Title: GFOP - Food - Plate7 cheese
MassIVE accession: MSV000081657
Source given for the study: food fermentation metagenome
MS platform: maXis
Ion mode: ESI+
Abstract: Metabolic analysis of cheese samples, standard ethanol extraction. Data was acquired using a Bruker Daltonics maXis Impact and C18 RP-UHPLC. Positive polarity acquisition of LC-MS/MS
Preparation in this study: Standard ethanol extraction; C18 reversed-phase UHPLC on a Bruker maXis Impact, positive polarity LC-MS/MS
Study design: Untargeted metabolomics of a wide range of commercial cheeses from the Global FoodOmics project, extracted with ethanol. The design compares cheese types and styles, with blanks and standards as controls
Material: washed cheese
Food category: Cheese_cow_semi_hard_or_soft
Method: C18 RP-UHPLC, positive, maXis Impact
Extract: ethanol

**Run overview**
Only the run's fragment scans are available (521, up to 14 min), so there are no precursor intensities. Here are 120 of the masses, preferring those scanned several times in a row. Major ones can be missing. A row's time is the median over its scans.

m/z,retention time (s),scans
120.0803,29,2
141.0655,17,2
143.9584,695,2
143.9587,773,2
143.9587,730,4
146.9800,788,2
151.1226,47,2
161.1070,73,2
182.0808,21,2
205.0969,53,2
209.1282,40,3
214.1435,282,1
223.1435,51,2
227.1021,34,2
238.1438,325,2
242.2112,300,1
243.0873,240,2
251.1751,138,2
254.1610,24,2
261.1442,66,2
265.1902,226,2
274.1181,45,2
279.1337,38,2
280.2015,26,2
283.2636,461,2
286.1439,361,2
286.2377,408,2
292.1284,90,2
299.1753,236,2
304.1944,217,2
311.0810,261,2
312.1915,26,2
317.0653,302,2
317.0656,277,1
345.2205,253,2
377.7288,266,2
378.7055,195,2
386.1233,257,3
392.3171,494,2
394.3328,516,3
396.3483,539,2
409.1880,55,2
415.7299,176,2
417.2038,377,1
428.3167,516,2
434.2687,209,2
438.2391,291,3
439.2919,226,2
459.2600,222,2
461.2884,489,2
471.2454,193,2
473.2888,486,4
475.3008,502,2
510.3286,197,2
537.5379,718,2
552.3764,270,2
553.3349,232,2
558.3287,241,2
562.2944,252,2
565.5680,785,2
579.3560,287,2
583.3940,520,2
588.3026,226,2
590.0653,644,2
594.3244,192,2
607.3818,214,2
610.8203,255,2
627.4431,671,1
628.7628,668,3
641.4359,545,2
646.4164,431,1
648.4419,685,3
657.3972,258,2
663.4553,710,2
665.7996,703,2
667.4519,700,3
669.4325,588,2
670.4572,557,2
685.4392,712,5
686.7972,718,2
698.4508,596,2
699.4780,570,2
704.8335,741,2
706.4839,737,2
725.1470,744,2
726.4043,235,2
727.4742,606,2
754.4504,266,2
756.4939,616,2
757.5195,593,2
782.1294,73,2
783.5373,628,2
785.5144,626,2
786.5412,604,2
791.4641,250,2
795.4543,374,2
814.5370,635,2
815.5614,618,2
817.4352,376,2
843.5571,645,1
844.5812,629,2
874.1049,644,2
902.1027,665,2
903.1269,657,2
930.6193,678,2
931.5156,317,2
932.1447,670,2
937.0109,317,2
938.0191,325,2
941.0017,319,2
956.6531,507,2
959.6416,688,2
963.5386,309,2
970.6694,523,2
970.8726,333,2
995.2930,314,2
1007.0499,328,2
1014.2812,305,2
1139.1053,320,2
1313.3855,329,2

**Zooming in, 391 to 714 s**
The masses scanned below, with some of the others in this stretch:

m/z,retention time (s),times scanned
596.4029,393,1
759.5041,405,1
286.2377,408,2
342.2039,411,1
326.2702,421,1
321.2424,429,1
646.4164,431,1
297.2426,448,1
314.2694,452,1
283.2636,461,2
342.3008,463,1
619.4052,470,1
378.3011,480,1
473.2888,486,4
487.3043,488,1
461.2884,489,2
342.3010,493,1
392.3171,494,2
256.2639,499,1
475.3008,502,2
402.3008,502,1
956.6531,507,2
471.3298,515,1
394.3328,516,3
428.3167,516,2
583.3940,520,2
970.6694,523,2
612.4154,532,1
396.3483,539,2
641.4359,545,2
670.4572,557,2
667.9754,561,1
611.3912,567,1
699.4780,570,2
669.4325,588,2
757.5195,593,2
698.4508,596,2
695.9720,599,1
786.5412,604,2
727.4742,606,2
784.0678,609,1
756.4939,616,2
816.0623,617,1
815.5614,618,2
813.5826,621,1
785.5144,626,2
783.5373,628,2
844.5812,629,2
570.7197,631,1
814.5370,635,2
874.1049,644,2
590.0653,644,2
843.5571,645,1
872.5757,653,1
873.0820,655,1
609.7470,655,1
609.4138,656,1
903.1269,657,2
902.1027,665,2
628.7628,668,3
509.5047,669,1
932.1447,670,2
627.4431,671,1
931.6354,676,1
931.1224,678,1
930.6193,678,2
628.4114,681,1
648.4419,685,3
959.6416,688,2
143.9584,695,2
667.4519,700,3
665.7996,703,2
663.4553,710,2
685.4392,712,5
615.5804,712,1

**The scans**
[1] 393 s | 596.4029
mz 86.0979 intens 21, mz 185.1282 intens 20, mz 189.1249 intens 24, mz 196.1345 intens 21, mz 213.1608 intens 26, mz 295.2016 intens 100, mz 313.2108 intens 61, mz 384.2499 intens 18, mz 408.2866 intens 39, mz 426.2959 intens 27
Likely formula C30H53N5O7 ([M+H]+, ion C30H54N5O7+). Confidence 0.96.
Ranked candidates for C30H53N5O7 [M+H]+:
- 29% Isariin B, CCCCCCC1CC(=O)NCC(=O)NC(C(C)C)C(=O)NC(CC(C)C)C(=O)NC(C)C(=O)NC(C(C)C)C(=O)O1
- 19% CCCCC(C)C1CC(=O)NCC(=O)NC(C(C)C)C(=O)NC(CC(C)C)C(=O)NC(C)C(=O)NC(C(C)C)C(=O)O1
- 52% something else
Peak assignments:
- 426.2959 C22H40N3O5+
- 384.2499 C19H34N3O5+
- 313.2108 C16H29N2O4+
- 295.2016 C16H27N2O3+
- 213.1608 C11H21N2O2+
- 189.1249 C11H15N3+•
- 185.1282 C9H17N2O2+

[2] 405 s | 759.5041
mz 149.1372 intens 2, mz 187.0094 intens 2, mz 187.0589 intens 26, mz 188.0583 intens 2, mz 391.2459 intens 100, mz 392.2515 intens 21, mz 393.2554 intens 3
Ion formula probably C42H72NaO10+. Confidence 0.76.
Peak assignments:
- 187.0589 C8H11O5+

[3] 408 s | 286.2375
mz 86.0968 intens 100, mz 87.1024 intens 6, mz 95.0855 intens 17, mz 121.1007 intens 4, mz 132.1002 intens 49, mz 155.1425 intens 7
[M+H]+ of C16H31NO3; a weak lead is 2-(decanoylamino)hexanoic acid, CCCCCCCCCC(=O)NC(CCCC)C(=O)O or something close to it. Confidence 0.51. Class: Carboxylic acids and derivatives.
Peak assignments:
- 155.1425 C10H19O+
- 121.1007 C9H13+
- 95.0855 C7H11+
- 86.0968 C5H12N+

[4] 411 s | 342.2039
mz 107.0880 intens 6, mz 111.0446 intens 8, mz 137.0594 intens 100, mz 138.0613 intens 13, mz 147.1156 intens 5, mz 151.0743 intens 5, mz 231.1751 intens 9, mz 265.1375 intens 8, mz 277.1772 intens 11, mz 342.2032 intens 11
Tentatively Phe-C10:0, CCCCCCCCCC(=O)NC(Cc1ccccc1)C(=O)O (C19H29NO3, [M+Na]+). Confidence 0.69. Class: Carboxylic acids and derivatives. This ion alone may not settle the call.
Peak assignments:
- 342.2032 C19H29NNaO3+ precursor
- 277.1772 C15H26NaO3+ loss of C4H3N
- 231.1751 C16H23O+
- 151.0743 C9H11O2+
- 147.1156 C11H15+
- 137.0594 C8H9O2+
- 111.0446 C6H7O2+

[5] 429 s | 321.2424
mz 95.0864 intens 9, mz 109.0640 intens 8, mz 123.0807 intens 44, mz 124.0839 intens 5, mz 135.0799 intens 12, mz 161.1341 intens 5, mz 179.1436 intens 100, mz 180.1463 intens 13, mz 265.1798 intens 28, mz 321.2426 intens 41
Likely formula C20H32O3 ([M+H]+, ion C20H33O3+). Confidence 0.71.
Ranked candidates for C20H32O3 [M+H]+:
- 6% 12,15-Epoxy-13,14-dimethyloctadeca-12,14,16-trienoic acid, CC=Cc1oc(CCCCCCCCCCC(=O)O)c(C)c1C
- 4% CCCCCc1oc(C=CCCCCCCC(=O)O)c(C)c1C (in silico)
- 4% CCCCCCCC=C1C(=O)C=CC1CCCCCCC(=O)O
- 86% something else
Peak assignments:
- 321.2426 C20H33O3+ precursor
- 265.1798 C16H25O3+ loss of C4H8
- 179.1436 C12H19O+
- 135.0799 C9H11O+
- 123.0807 C8H11O+
- 109.0640 C7H9O+
- 95.0864 C7H11+

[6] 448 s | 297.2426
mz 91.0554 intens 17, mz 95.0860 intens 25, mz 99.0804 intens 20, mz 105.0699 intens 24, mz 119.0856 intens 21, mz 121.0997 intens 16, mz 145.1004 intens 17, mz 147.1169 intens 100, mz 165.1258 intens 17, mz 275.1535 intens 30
Likely formula C18H32O3 ([M+H]+, ion C18H33O3+). Confidence 0.79.
Peak assignments:
- 147.1169 C11H15+
- 145.1004 C11H13+
- 119.0856 C9H11+
- 105.0699 C8H9+
- 99.0804 C6H11O+
- 95.0860 C7H11+

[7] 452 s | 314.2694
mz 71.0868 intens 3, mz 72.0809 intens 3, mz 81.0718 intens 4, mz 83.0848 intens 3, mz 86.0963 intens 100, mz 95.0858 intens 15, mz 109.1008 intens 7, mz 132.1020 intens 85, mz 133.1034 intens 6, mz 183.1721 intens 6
Likely formula C18H35NO3 ([M+H]+, ion C18H36NO3+). Confidence 0.96. Class: Carboxylic acids and derivatives.
Peak assignments:
- 132.1020 C6H14NO2+
- 109.1008 C8H13+
- 95.0858 C7H11+
- 86.0963 C5H12N+

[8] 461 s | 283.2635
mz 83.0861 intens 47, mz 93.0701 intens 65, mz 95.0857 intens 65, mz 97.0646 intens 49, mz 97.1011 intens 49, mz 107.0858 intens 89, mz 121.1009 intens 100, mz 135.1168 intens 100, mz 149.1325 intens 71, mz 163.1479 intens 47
Ion formula C18H35O2+; adduct and structure open. Confidence 1.00. Class: Fatty Acyls.
Peak assignments:
- 149.1325 C11H17+
- 135.1168 C10H15+
- 121.1009 C9H13+
- 107.0858 C8H11+
- 97.1011 C7H13+
- 97.0646 C6H9O+
- 95.0857 C7H11+
- 93.0701 C7H9+
- 83.0861 C6H11+

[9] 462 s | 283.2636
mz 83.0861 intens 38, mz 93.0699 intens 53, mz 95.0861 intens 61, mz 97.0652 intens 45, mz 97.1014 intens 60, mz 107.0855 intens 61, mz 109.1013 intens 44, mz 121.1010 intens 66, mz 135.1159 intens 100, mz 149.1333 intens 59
Ion formula C18H35O2+; adduct and structure open. Confidence 1.00. Class: Fatty Acyls.
Peak assignments:
- 149.1333 C11H17+
- 135.1159 C10H15+
- 121.1010 C9H13+
- 109.1013 C8H13+
- 107.0855 C8H11+
- 97.1014 C7H13+
- 97.0652 C6H9O+
- 95.0861 C7H11+
- 93.0699 C7H9+
- 83.0861 C6H11+

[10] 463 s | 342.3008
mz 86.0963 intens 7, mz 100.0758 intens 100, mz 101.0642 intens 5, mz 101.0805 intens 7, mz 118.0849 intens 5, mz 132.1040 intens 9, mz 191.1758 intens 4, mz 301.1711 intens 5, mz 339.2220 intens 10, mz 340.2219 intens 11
Likely formula C20H39NO3 ([M+H]+, ion C20H40NO3+). Confidence 0.94.
Peak assignments:
- 118.0849 C5H12NO2+
- 100.0758 C5H10NO+
- 86.0963 C5H12N+

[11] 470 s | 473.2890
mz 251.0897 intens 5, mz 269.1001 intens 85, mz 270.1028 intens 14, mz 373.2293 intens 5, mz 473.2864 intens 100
Likely formula C26H42O6 ([M+Na]+, ion C26H42NaO6+). Confidence 0.97.

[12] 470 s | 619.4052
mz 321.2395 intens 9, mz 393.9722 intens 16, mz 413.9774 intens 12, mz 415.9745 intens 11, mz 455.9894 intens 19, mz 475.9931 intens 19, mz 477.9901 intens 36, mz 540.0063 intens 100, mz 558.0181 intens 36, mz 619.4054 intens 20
Ion formula probably C30H60NaO11+. Much of the strong signal is not assigned to this ion.

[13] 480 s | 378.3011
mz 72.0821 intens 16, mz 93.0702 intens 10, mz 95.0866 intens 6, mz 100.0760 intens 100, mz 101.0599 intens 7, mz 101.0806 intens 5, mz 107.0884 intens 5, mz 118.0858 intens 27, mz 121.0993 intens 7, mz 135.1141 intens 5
Ion formula C23H40NO3+; adduct and structure open. Confidence 0.99. Class: Carboxylic acids and derivatives.
Peak assignments:
- 118.0858 C5H12NO2+
- 101.0599 C5H9O2+
- 100.0760 C5H10NO+
- 95.0866 C7H11+
- 93.0702 C7H9+

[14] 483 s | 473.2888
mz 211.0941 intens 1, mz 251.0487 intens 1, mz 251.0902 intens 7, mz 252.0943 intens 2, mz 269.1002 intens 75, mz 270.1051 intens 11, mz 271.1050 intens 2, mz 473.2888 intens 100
Likely formula C26H42O6 ([M+Na]+, ion C26H42NaO6+). Confidence 0.97.

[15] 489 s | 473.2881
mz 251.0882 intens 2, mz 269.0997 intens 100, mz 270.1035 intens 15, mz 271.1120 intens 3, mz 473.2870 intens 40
Likely formula C26H42O6 ([M+Na]+, ion C26H42NaO6+). Confidence 0.97.

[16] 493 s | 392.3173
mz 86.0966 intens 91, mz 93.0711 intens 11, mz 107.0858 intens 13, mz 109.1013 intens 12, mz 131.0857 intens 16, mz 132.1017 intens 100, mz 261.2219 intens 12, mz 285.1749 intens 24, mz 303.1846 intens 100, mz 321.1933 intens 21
Likely formula C24H41NO3 ([M+H]+, ion C24H42NO3+). Confidence 0.93. Class: Carboxylic acids and derivatives.
Peak assignments:
- 261.2219 C18H29O+
- 132.1017 C6H14NO2+
- 131.0857 C10H11+
- 109.1013 C8H13+
- 107.0858 C8H11+
- 86.0966 C5H12N+

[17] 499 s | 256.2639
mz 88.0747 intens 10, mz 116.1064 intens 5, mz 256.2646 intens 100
Likely formula C16H33NO ([M+H]+, ion C16H34NO+). This scan alone may not settle the call. Confidence 0.82.
Ranked candidates for C16H33NO [M+H]+:
- 28% Palmitamide, CCCCCCCCCCCCCCCC(N)=O
- 4% N-tetradecylacetamide, CCCCCCCCCCCCCCNC(C)=O
- 68% something else
Peak assignments:
- 256.2646 C16H34NO+ precursor
- 116.1064 C6H14NO+
- 88.0747 C4H10NO+

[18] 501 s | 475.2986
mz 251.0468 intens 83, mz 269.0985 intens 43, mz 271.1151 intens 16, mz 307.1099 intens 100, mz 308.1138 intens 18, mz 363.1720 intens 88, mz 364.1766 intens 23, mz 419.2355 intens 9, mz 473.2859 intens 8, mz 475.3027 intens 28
Likely formula C28H43O4P ([M+H]+, ion C28H44O4P+). Confidence 0.88. Class: Organic phosphoric acids and derivatives.
Peak assignments:
- 419.2355 C24H36O4P+ loss of C4H8
- 363.1720 C20H28O4P+
- 307.1099 C16H20O4P+

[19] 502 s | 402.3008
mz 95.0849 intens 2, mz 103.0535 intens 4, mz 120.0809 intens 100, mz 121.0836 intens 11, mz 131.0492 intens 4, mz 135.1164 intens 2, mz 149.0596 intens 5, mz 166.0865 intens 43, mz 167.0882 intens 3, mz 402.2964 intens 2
Tentatively the lipid FA 16:1 amide of phenylalanine (C25H39NO3, [M+H]+). Confidence 0.68.
Peak assignments:
- 402.2964 C25H40NO3+ precursor
- 166.0865 C9H12NO2+
- 149.0596 C9H9O2+
- 131.0492 C9H7O+
- 120.0809 C8H10N+

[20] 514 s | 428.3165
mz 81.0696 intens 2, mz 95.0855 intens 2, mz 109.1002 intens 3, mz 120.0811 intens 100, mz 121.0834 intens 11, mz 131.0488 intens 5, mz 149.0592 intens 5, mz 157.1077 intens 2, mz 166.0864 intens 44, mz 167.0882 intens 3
Tentatively the lipid FA 18:2 amide of phenylalanine (C27H41NO3, [M+H]+). Confidence 0.67.
Peak assignments:
- 166.0864 C9H12NO2+
- 149.0592 C9H9O2+
- 131.0488 C9H7O+
- 120.0811 C8H10N+

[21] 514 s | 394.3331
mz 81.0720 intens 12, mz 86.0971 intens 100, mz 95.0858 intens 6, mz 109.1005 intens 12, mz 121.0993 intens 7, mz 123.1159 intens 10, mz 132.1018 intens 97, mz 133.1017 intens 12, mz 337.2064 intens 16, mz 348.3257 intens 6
Tentatively the lipid FA 18:2 amide of leucine (C24H43NO3, [M+H]+). Confidence 0.64.
Peak assignments:
- 348.3257 C23H42NO+ loss of CH2O2
- 133.1017 C10H13+
- 132.1018 C6H14NO2+
- 123.1159 C9H15+
- 109.1005 C8H13+
- 95.0858 C7H11+
- 86.0971 C5H12N+

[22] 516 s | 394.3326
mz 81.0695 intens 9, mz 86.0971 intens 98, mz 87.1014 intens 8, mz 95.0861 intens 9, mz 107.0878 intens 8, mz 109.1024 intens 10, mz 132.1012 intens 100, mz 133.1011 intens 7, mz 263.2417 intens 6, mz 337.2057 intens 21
Tentatively the lipid FA 18:2 amide of leucine (C24H43NO3, [M+H]+). Confidence 0.63.
Peak assignments:
- 133.1011 C10H13+
- 132.1012 C6H14NO2+
- 95.0861 C7H11+
- 86.0971 C5H12N+
- 81.0695 C6H9+

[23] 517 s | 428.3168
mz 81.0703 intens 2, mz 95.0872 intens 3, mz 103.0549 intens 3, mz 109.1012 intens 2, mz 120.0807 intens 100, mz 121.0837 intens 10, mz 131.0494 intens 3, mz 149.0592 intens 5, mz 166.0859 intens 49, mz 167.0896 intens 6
Tentatively the lipid FA 18:2 amide of phenylalanine (C27H41NO3, [M+H]+). Confidence 0.68.
Peak assignments:
- 166.0859 C9H12NO2+
- 149.0592 C9H9O2+
- 120.0807 C8H10N+

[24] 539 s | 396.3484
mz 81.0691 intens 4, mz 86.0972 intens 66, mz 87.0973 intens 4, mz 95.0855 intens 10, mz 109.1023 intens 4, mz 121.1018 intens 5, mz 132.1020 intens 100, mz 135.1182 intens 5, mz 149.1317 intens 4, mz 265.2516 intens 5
Lipid FA 18:1 amide of leucine (C24H45NO3, [M+H]+), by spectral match. Belongs to N-acyl amide.
Peak assignments:
- 265.2516 C18H33O+
- 149.1317 C11H17+
- 132.1020 C6H14NO2+
- 121.1018 C9H13+
- 95.0855 C7H11+
- 86.0972 C5H12N+
- 81.0691 C6H9+

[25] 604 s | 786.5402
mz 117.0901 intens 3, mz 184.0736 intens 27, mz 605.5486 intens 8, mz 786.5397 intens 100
Ion formula probably C46H77NO7P+. This scan alone may not settle the call. Confidence 0.72.
Peak assignments:
- 786.5397 C46H77NO7P+ precursor
- 605.5486 C39H73O4+
- 184.0736 C5H15NO4P+
- 117.0901 C6H13O2+

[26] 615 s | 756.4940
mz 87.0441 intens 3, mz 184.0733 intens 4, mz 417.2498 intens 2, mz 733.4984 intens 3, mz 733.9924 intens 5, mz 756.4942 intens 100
Ion formula probably C44H71NO7P+.

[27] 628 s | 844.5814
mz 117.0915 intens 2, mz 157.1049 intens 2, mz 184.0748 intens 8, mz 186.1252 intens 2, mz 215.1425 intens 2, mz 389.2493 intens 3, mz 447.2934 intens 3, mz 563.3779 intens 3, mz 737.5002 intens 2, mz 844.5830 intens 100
Ion formula probably C47H84NNaO8P+. This scan alone may not settle the call. Confidence 0.80.
Peak assignments:
- 844.5830 C47H84NNaO8P+ precursor
- 215.1425 C15H19O+
- 186.1252 C11H17NNa+
- 184.0748 C12H10NO+
- 117.0915 C6H13O2+

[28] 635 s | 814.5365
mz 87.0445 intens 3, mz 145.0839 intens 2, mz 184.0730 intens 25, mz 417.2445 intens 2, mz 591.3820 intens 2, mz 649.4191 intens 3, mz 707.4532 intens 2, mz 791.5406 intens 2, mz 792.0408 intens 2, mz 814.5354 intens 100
Precursor ion composition C47H77NO8P+; no structure assigned.
Peak assignments:
- 814.5354 C47H77NO8P+ precursor
- 591.3820 C34H56O6P+
- 184.0730 C5H15NO4P+
- 87.0445 C4H7O2+

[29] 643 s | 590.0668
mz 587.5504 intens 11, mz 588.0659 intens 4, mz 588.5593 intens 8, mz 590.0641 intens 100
Reads as inorganic or metal-containing ion. This scan alone may not settle the call. Confidence 0.77.

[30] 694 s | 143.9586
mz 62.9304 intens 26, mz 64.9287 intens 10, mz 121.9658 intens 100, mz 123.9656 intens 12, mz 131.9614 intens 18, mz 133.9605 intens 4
Reads as inorganic or metal-containing ion. Confidence 0.80.

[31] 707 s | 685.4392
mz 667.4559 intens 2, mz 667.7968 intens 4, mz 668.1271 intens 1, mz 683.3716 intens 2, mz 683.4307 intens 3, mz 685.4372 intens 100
Ion formula probably C42H63NaO4P+. This ion alone may not settle the call.

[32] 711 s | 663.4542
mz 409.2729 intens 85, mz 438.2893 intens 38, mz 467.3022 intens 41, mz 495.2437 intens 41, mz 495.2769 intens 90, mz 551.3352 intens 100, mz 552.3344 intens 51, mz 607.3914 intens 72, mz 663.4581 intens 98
Ion formula probably C42H64O4P+.

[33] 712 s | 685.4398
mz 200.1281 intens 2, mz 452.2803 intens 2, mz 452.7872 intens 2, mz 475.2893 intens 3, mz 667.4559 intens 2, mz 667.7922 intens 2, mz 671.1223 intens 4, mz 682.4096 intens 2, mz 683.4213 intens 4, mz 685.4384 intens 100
Ion formula probably C42H63NaO4P+. This ion alone may not settle the call.

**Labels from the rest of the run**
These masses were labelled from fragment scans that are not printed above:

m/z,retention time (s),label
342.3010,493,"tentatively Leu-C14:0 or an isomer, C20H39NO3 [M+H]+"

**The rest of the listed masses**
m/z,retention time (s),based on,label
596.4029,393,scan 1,probably C30H53N5O7 [M+H]+
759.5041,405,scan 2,tentatively C42H72NaO10+
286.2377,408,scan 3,"tentatively 2-(decanoylamino)hexanoic acid or an isomer, C16H31NO3 [M+H]+"
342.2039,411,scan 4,"tentatively Phe-C10:0, C19H29NO3 [M+Na]+"
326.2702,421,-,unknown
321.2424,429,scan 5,probably C20H32O3 [M+H]+
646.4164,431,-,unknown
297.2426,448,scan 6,probably C18H32O3 [M+H]+
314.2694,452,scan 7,probably C18H35NO3 [M+H]+
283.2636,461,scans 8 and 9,C18H35O2+
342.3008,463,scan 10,probably C20H39NO3 [M+H]+
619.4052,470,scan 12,tentatively C30H60NaO11+ (the spectrum may be mixed)
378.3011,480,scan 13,C23H40NO3+
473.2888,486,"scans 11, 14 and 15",probably C26H42O6 [M+Na]+
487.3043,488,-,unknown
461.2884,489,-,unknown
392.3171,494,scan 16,probably C24H41NO3 [M+H]+
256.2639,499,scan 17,probably C16H33NO [M+H]+
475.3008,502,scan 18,probably C28H43O4P [M+H]+
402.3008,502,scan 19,"tentatively FA 16:1 amide of phenylalanine, C25H39NO3 [M+H]+"
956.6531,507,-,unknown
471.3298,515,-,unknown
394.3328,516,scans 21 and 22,"tentatively FA 18:2 amide of leucine, C24H43NO3 [M+H]+"
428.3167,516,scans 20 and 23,"tentatively FA 18:2 amide of phenylalanine, C27H41NO3 [M+H]+"
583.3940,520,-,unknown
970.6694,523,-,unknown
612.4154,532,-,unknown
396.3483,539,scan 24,"putatively FA 18:1 amide of leucine, C24H45NO3 [M+H]+"
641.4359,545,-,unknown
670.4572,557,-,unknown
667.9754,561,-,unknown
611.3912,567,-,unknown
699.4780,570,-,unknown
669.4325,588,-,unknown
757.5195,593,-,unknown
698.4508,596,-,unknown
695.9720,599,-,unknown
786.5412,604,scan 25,tentatively C46H77NO7P+
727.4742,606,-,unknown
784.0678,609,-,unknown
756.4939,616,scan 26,tentatively C44H71NO7P+
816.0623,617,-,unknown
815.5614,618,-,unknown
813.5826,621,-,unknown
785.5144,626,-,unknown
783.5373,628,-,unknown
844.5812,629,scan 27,tentatively C47H84NNaO8P+
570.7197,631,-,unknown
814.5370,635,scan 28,C47H77NO8P+
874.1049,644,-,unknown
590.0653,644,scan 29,probably an inorganic or metal-containing ion
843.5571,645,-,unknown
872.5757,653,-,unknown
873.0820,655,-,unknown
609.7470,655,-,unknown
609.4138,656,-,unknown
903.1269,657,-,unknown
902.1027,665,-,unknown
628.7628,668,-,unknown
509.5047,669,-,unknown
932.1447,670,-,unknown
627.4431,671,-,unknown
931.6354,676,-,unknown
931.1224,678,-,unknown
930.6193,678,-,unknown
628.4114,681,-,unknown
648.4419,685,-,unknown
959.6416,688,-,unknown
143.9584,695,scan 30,probably an inorganic or metal-containing ion
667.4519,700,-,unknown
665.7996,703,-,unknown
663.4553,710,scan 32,tentatively C42H64O4P+
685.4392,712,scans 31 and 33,tentatively C42H63NaO4P+
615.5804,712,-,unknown